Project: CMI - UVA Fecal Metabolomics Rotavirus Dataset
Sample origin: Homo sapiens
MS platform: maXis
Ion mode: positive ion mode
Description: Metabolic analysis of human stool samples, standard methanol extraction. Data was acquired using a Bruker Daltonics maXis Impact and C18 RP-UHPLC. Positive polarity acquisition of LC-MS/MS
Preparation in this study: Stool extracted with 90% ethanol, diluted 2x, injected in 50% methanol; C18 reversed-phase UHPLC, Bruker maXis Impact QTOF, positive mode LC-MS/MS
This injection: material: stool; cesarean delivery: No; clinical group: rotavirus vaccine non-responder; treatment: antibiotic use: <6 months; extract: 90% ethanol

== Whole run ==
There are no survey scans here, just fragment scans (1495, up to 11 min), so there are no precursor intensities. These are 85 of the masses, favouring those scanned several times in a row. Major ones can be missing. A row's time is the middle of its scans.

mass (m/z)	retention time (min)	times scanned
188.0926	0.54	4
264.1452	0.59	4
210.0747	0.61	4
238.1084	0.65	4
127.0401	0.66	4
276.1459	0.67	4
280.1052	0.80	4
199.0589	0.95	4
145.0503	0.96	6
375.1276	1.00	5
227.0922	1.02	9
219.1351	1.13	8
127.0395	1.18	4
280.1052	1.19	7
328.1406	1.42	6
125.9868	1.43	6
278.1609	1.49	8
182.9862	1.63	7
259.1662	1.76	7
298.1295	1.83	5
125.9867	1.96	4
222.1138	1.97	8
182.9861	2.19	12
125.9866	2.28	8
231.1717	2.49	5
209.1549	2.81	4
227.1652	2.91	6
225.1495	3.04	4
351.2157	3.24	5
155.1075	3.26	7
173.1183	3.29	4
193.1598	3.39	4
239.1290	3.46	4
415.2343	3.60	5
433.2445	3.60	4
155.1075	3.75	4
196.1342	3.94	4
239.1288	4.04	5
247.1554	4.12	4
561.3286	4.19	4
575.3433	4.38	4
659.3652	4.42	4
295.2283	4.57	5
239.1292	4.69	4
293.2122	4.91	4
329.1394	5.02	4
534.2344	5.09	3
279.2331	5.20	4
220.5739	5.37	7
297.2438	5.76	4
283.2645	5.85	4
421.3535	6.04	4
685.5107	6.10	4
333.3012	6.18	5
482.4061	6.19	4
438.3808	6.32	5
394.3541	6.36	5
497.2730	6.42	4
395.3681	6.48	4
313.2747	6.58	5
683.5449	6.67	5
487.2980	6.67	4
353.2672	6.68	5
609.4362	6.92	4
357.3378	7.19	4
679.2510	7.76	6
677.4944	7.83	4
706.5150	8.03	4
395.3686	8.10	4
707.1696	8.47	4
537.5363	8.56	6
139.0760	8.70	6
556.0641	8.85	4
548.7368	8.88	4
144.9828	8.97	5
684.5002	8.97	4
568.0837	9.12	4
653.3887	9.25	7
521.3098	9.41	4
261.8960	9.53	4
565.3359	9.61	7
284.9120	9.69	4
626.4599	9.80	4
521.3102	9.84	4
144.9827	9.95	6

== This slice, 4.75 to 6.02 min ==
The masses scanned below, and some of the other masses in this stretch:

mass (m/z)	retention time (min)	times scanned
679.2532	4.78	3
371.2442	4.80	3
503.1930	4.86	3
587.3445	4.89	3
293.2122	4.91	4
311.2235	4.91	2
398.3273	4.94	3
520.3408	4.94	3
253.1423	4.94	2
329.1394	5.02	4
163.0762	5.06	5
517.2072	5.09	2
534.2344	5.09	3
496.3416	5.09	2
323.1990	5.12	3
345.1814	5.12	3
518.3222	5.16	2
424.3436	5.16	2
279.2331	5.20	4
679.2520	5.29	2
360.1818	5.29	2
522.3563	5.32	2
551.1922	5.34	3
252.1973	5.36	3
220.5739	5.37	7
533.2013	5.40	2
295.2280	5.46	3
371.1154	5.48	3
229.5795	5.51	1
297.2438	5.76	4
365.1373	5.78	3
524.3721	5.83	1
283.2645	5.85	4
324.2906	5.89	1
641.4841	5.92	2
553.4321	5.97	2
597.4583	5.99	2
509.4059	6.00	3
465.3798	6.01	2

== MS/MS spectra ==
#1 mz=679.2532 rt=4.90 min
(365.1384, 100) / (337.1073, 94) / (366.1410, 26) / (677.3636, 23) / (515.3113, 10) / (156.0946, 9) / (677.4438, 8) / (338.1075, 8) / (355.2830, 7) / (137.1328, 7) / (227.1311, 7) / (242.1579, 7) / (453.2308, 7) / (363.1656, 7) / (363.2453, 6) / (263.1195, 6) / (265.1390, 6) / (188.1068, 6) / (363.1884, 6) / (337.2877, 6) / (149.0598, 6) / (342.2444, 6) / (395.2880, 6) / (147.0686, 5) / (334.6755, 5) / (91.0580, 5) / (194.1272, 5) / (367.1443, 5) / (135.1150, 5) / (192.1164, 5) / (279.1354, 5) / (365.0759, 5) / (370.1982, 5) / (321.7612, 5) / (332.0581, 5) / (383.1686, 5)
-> Tentative composition C36H35N6O8+.
Peaks: m/z 137.1328 C10H17+; m/z 149.0598 C9H9O2+; m/z 188.1068 C12H14NO+; m/z 263.1195 C17H15N2O+; m/z 383.1686 C15H23N6O6+

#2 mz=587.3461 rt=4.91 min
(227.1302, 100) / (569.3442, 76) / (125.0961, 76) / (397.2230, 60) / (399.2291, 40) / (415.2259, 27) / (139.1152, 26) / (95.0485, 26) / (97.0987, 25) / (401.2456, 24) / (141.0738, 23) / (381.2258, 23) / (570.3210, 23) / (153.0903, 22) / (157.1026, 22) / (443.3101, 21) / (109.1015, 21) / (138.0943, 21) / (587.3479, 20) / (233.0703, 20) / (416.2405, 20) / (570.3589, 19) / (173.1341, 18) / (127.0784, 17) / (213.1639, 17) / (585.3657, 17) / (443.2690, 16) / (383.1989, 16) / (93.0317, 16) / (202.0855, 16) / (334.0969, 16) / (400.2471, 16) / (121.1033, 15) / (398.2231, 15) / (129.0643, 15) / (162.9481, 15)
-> Tentative composition C30H51O11+. A better scan would help confirm this. Much of the strong signal is not assigned to this ion.

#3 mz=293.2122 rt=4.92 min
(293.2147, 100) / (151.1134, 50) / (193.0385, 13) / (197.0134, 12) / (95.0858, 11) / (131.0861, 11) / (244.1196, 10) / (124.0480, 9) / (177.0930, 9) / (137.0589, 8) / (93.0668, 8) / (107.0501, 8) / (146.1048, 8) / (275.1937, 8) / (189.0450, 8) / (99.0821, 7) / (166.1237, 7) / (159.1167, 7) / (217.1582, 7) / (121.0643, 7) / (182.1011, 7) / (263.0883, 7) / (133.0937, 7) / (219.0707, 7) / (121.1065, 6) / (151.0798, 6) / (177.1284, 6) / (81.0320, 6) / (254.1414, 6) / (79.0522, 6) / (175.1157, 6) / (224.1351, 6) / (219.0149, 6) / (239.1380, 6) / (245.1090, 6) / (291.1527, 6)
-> Small ions: 159.1167 C12H15+, 131.0861 C10H11+, 107.0501 C7H7O+, 95.0858 C7H11+.

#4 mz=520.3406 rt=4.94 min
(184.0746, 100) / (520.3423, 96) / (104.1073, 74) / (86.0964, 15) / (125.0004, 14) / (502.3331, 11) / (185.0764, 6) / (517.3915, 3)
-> Fragments are those of a lysophosphatidylcholine. Mass fits LPC 18:2, C26H50NO7P, as [M+H]+.
Peaks: m/z 86.0964 C5H12N+; m/z 104.1073 C5H14NO+; m/z 125.0004 C2H6O4P+; m/z 184.0746 C5H15NO4P+; m/z 502.3331 C26H49NO6P+ loss of H2O; m/z 520.3423 C26H51NO7P+ precursor

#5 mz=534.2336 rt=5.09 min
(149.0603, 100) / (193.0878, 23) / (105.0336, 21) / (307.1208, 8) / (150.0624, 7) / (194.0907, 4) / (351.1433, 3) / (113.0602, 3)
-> C27H36NO10+; most likely C27H32O10 as [M+NH4]+. No structure assigned. Class: Benzene and substituted derivatives.
Peaks: m/z 105.0336 C7H5O+; m/z 149.0603 C9H9O2+
Possible structures for C27H32O10 [M+NH4]+ (probability): 0.17 O=C(CCCC(=O)OCCOCCOC(=O)c1ccccc1)OCCOCCOC(=O)c1ccccc1 (in silico); 0.03 CC(CC(=O)OCCOCCOC(=O)c1ccccc1)C(=O)OCCOCCOC(=O)c1ccccc1 (in silico); 0.80 none of these

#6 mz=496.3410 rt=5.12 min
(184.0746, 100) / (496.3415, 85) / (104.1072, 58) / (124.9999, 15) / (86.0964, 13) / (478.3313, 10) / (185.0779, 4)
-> [M+H]+ of LPC 16:0, C24H50NO7P (rule-based lipid annotation). The spectrum gives chain length, not branching or attachment site.
Peaks: m/z 86.0964 C5H12N+; m/z 104.1072 C5H14NO+; m/z 124.9999 C2H6O4P+; m/z 184.0746 C5H15NO4P+; m/z 478.3313 C24H49NO6P+ loss of H2O; m/z 496.3415 C24H51NO7P+ precursor

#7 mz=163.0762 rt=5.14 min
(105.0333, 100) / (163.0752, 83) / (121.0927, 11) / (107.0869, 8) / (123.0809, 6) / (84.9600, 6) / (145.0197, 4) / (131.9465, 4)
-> C10H11O2+; most likely C10H10O2 as [M+H]+. No structure assigned.
Peaks: m/z 105.0333 C7H5O+ loss of C3H6O; m/z 163.0752 C10H11O2+ precursor
Possible structures for C10H10O2 [M+H]+ (probability): 0.17 Allyl benzoate, C=CCOC(=O)c1ccccc1; 0.08 1-(7-methoxycyclohepta-1,3,4,6-tetraen-1-yl)ethanone, COC1=CC=C=CC=C1C(C)=O; 0.07 Benzoylacetone, CC(=O)CC(=O)c1ccccc1; 0.68 none of these

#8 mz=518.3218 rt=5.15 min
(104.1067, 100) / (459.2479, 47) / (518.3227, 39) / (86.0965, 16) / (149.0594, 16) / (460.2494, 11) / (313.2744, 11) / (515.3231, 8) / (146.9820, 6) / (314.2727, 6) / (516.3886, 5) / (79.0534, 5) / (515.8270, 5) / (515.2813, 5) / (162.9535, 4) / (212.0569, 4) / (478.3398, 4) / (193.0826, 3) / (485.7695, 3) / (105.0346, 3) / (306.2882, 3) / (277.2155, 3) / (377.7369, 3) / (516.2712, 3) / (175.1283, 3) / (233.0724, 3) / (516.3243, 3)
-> Comes out with scan 6, and the two masses fit one molecule, C24H50NO7P, as [M+H]+ there and [M+Na]+ here. Tentative: LPC 16:0 (C24H50NO7P, [M+Na]+).
Peaks: m/z 86.0965 C5H12N+; m/z 104.1067 C5H14NO+; m/z 146.9820 C2H5NaO4P+; m/z 313.2744 C19H37O3+; m/z 459.2479 C21H41NaO7P+ loss of C3H9N; m/z 518.3227 C24H50NNaO7P+ precursor

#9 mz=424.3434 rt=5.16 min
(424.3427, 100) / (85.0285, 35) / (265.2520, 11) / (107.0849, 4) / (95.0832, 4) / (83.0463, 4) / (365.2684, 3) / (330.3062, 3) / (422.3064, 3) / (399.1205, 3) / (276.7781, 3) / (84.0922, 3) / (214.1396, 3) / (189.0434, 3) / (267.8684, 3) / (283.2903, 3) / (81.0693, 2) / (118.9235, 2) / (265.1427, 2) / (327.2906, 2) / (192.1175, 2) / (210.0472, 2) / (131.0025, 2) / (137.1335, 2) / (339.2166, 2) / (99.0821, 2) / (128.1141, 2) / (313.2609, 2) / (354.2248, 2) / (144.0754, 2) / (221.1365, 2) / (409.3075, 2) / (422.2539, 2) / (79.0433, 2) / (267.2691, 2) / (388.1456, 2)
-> Composition C25H46NO4+; not identified further. Class: Fatty Acyls.
Peaks: m/z 81.0693 C6H9+; m/z 85.0285 C4H5O2+; m/z 107.0849 C8H11+; m/z 137.1335 C10H17+; m/z 265.2520 C18H33O+; m/z 267.2691 C18H35O+; m/z 327.2906 C20H39O3+ loss of C5H7NO; m/z 365.2684 C22H37O4+ loss of C3H9N; m/z 424.3427 C25H46NO4+ precursor

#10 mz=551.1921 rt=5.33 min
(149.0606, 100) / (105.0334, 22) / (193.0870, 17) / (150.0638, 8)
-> Composition C30H31O10+; not identified further. Class: Benzene and substituted derivatives.
Peaks: m/z 105.0334 C7H5O+; m/z 149.0606 C9H9O2+; m/z 193.0870 C11H13O3+

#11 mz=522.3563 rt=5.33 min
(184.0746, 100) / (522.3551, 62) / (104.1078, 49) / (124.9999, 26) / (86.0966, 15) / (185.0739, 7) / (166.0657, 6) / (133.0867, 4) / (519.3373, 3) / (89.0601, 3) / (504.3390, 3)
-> Fragments are those of a lysophosphatidylcholine. Mass fits LPC 18:1, C26H52NO7P, as [M+H]+.
Peaks: m/z 86.0966 C5H12N+; m/z 104.1078 C5H14NO+; m/z 124.9999 C2H6O4P+; m/z 166.0657 C12H8N+; m/z 184.0746 C5H15NO4P+

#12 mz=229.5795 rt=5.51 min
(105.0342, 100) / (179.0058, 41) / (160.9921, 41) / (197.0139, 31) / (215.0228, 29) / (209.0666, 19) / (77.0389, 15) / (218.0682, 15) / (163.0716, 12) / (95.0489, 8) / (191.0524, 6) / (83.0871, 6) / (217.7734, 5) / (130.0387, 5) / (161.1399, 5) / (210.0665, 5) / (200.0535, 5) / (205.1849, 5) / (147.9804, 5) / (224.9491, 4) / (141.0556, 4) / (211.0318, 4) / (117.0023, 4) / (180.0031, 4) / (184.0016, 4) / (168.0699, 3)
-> No annotation.

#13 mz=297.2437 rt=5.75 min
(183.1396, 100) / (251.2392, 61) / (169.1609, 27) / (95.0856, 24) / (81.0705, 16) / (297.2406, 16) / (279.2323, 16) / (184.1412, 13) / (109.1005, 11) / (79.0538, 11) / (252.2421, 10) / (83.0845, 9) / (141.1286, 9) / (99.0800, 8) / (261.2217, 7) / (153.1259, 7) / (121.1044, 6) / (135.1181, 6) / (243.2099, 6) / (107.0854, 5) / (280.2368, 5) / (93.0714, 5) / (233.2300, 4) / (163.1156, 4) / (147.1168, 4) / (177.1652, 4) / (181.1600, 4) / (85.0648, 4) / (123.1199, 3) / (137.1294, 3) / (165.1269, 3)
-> Composition C18H33O3+; not identified further.
Peaks: m/z 79.0538 C6H7+; m/z 81.0705 C6H9+; m/z 95.0856 C7H11+; m/z 99.0800 C6H11O+; m/z 107.0854 C8H11+; m/z 109.1005 C8H13+; m/z 135.1181 C10H15+; m/z 141.1286 C9H17O+; m/z 183.1396 C11H19O2+; m/z 243.2099 C18H27+ loss of 3 H2O; m/z 251.2392 C17H31O+ loss of CH2O2; m/z 261.2217 C18H29O+ loss of 2 H2O; m/z 279.2323 C18H31O2+ loss of H2O; m/z 297.2406 C18H33O3+ precursor

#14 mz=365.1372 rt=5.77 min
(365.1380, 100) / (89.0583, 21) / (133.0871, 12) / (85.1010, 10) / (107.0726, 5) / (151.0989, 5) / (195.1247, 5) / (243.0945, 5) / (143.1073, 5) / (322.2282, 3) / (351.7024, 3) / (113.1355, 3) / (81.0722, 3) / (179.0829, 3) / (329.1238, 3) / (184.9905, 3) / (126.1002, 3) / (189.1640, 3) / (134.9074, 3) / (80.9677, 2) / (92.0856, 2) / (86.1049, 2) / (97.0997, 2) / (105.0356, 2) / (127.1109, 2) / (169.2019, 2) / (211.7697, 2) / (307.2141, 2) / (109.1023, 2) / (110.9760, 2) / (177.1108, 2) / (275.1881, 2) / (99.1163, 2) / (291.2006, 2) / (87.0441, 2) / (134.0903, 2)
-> Composition C20H22NaO5+; not identified further. Another ion of the same compound would help confirm this.

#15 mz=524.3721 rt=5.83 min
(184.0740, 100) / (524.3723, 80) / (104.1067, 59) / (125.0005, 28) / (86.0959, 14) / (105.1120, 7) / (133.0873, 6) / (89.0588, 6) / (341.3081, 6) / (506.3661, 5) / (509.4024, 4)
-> Fragments are those of a lysophosphatidylcholine. Mass fits LPC 18:0, C26H54NO7P, as [M+H]+.
Peaks: m/z 86.0959 C5H12N+; m/z 104.1067 C5H14NO+; m/z 125.0005 C2H6O4P+; m/z 184.0740 C5H15NO4P+; m/z 524.3723 C26H55NO7P+ precursor

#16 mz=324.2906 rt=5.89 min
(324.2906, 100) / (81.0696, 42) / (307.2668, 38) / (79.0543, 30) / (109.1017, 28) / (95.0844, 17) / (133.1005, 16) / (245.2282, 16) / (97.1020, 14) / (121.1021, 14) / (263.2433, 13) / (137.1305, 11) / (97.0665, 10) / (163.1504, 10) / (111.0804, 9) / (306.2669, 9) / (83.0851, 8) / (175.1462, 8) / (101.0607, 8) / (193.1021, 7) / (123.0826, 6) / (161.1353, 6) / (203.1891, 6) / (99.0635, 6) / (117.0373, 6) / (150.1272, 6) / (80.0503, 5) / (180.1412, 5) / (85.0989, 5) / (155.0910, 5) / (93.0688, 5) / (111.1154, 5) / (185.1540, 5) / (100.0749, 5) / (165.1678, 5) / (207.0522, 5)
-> Tentatively the lipid NAE 18:2 (C20H37NO2, [M+H]+).

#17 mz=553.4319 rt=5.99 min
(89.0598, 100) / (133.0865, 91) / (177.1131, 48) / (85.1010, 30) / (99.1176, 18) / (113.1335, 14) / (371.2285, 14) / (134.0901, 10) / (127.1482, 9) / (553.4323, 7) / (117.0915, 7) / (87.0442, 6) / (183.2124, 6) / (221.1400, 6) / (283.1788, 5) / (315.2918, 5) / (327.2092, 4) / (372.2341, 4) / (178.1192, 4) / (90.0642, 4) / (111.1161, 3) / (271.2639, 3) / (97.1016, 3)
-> C29H61O9+; most likely C29H60O9 as [M+H]+. No structure assigned.
Peaks: m/z 85.1010 C6H13+; m/z 87.0442 C4H7O2+; m/z 89.0598 C4H9O2+; m/z 99.1176 C7H15+; m/z 113.1335 C8H17+; m/z 117.0915 C6H13O2+; m/z 127.1482 C9H19+; m/z 133.0865 C6H13O3+; m/z 177.1131 C8H17O4+; m/z 183.2124 C13H27+; m/z 221.1400 C10H21O5+; m/z 315.2918 C19H39O3+; m/z 371.2285 C16H35O9+; m/z 553.4323 C29H61O9+ precursor
Possible structures for C29H60O9 [M+H]+ (probability): 0.36 CCCCCCCCCCCCCOCCOCCOCCOCCOCCOCCOCCOCCO; 0.05 CC(C)CCCCCCCCCCOCCOCCOCCOCCOCCOCCOCCOCCO; 0.59 none of these

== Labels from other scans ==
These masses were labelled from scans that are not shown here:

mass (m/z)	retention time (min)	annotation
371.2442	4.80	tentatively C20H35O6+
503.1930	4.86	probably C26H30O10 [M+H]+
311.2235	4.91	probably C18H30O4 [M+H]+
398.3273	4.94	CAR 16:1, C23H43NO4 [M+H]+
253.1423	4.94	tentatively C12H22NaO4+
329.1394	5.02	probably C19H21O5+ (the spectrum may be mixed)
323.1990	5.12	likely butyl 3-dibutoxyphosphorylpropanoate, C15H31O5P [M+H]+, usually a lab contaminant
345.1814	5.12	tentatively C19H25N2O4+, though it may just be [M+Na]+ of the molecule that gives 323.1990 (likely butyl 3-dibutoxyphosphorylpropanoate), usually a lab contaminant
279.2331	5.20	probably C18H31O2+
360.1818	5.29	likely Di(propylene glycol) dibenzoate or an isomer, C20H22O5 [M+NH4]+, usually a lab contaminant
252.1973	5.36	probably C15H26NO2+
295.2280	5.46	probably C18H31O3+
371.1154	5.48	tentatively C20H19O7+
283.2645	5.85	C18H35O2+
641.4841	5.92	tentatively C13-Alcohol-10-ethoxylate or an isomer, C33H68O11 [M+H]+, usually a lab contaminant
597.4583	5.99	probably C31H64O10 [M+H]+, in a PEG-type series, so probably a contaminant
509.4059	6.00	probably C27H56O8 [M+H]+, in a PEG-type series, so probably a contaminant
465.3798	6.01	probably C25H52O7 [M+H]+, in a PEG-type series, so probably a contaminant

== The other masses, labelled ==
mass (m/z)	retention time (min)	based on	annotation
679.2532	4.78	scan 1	tentatively C36H35N6O8+
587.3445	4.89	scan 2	tentatively C30H51O11+ (the spectrum may be mixed)
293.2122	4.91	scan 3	not assigned
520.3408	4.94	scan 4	LPC 18:2, C26H50NO7P [M+H]+
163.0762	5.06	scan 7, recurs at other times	probably C10H10O2 [M+H]+ (perhaps background, or a peak's tail)
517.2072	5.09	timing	probably [M+H]+ of the molecule that gives 534.2344 (C27H32O10)
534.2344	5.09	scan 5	probably C27H32O10 [M+NH4]+
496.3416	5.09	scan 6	LPC 16:0, C24H50NO7P [M+H]+
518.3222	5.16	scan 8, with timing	probably [M+Na]+ of the molecule that gives 496.3416 (LPC 16:0)
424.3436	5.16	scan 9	C25H46NO4+
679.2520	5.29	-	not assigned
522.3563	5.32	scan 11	LPC 18:1, C26H52NO7P [M+H]+
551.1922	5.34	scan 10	C30H31O10+
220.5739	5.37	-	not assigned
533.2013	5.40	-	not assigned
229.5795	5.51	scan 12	not assigned
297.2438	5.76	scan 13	C18H33O3+
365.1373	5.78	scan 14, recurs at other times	probably C20H22NaO5+ (perhaps background, or a peak's tail)
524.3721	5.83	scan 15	LPC 18:0, C26H54NO7P [M+H]+
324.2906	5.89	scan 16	tentatively NAE 18:2, C20H37NO2 [M+H]+
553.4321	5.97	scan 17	probably C29H60O9 [M+H]+, in a PEG-type series, so probably a contaminant

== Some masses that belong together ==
- At 5.09 min, 2 masses probably come from one molecule, C27H32O10: 534.2344 [M+NH4]+ and 517.2072 [M+H]+.
- At 5.09 min, 2 masses probably come from one molecule, LPC 16:0 (C24H50NO7P): 496.3416 [M+H]+ and 518.3222 [M+Na]+.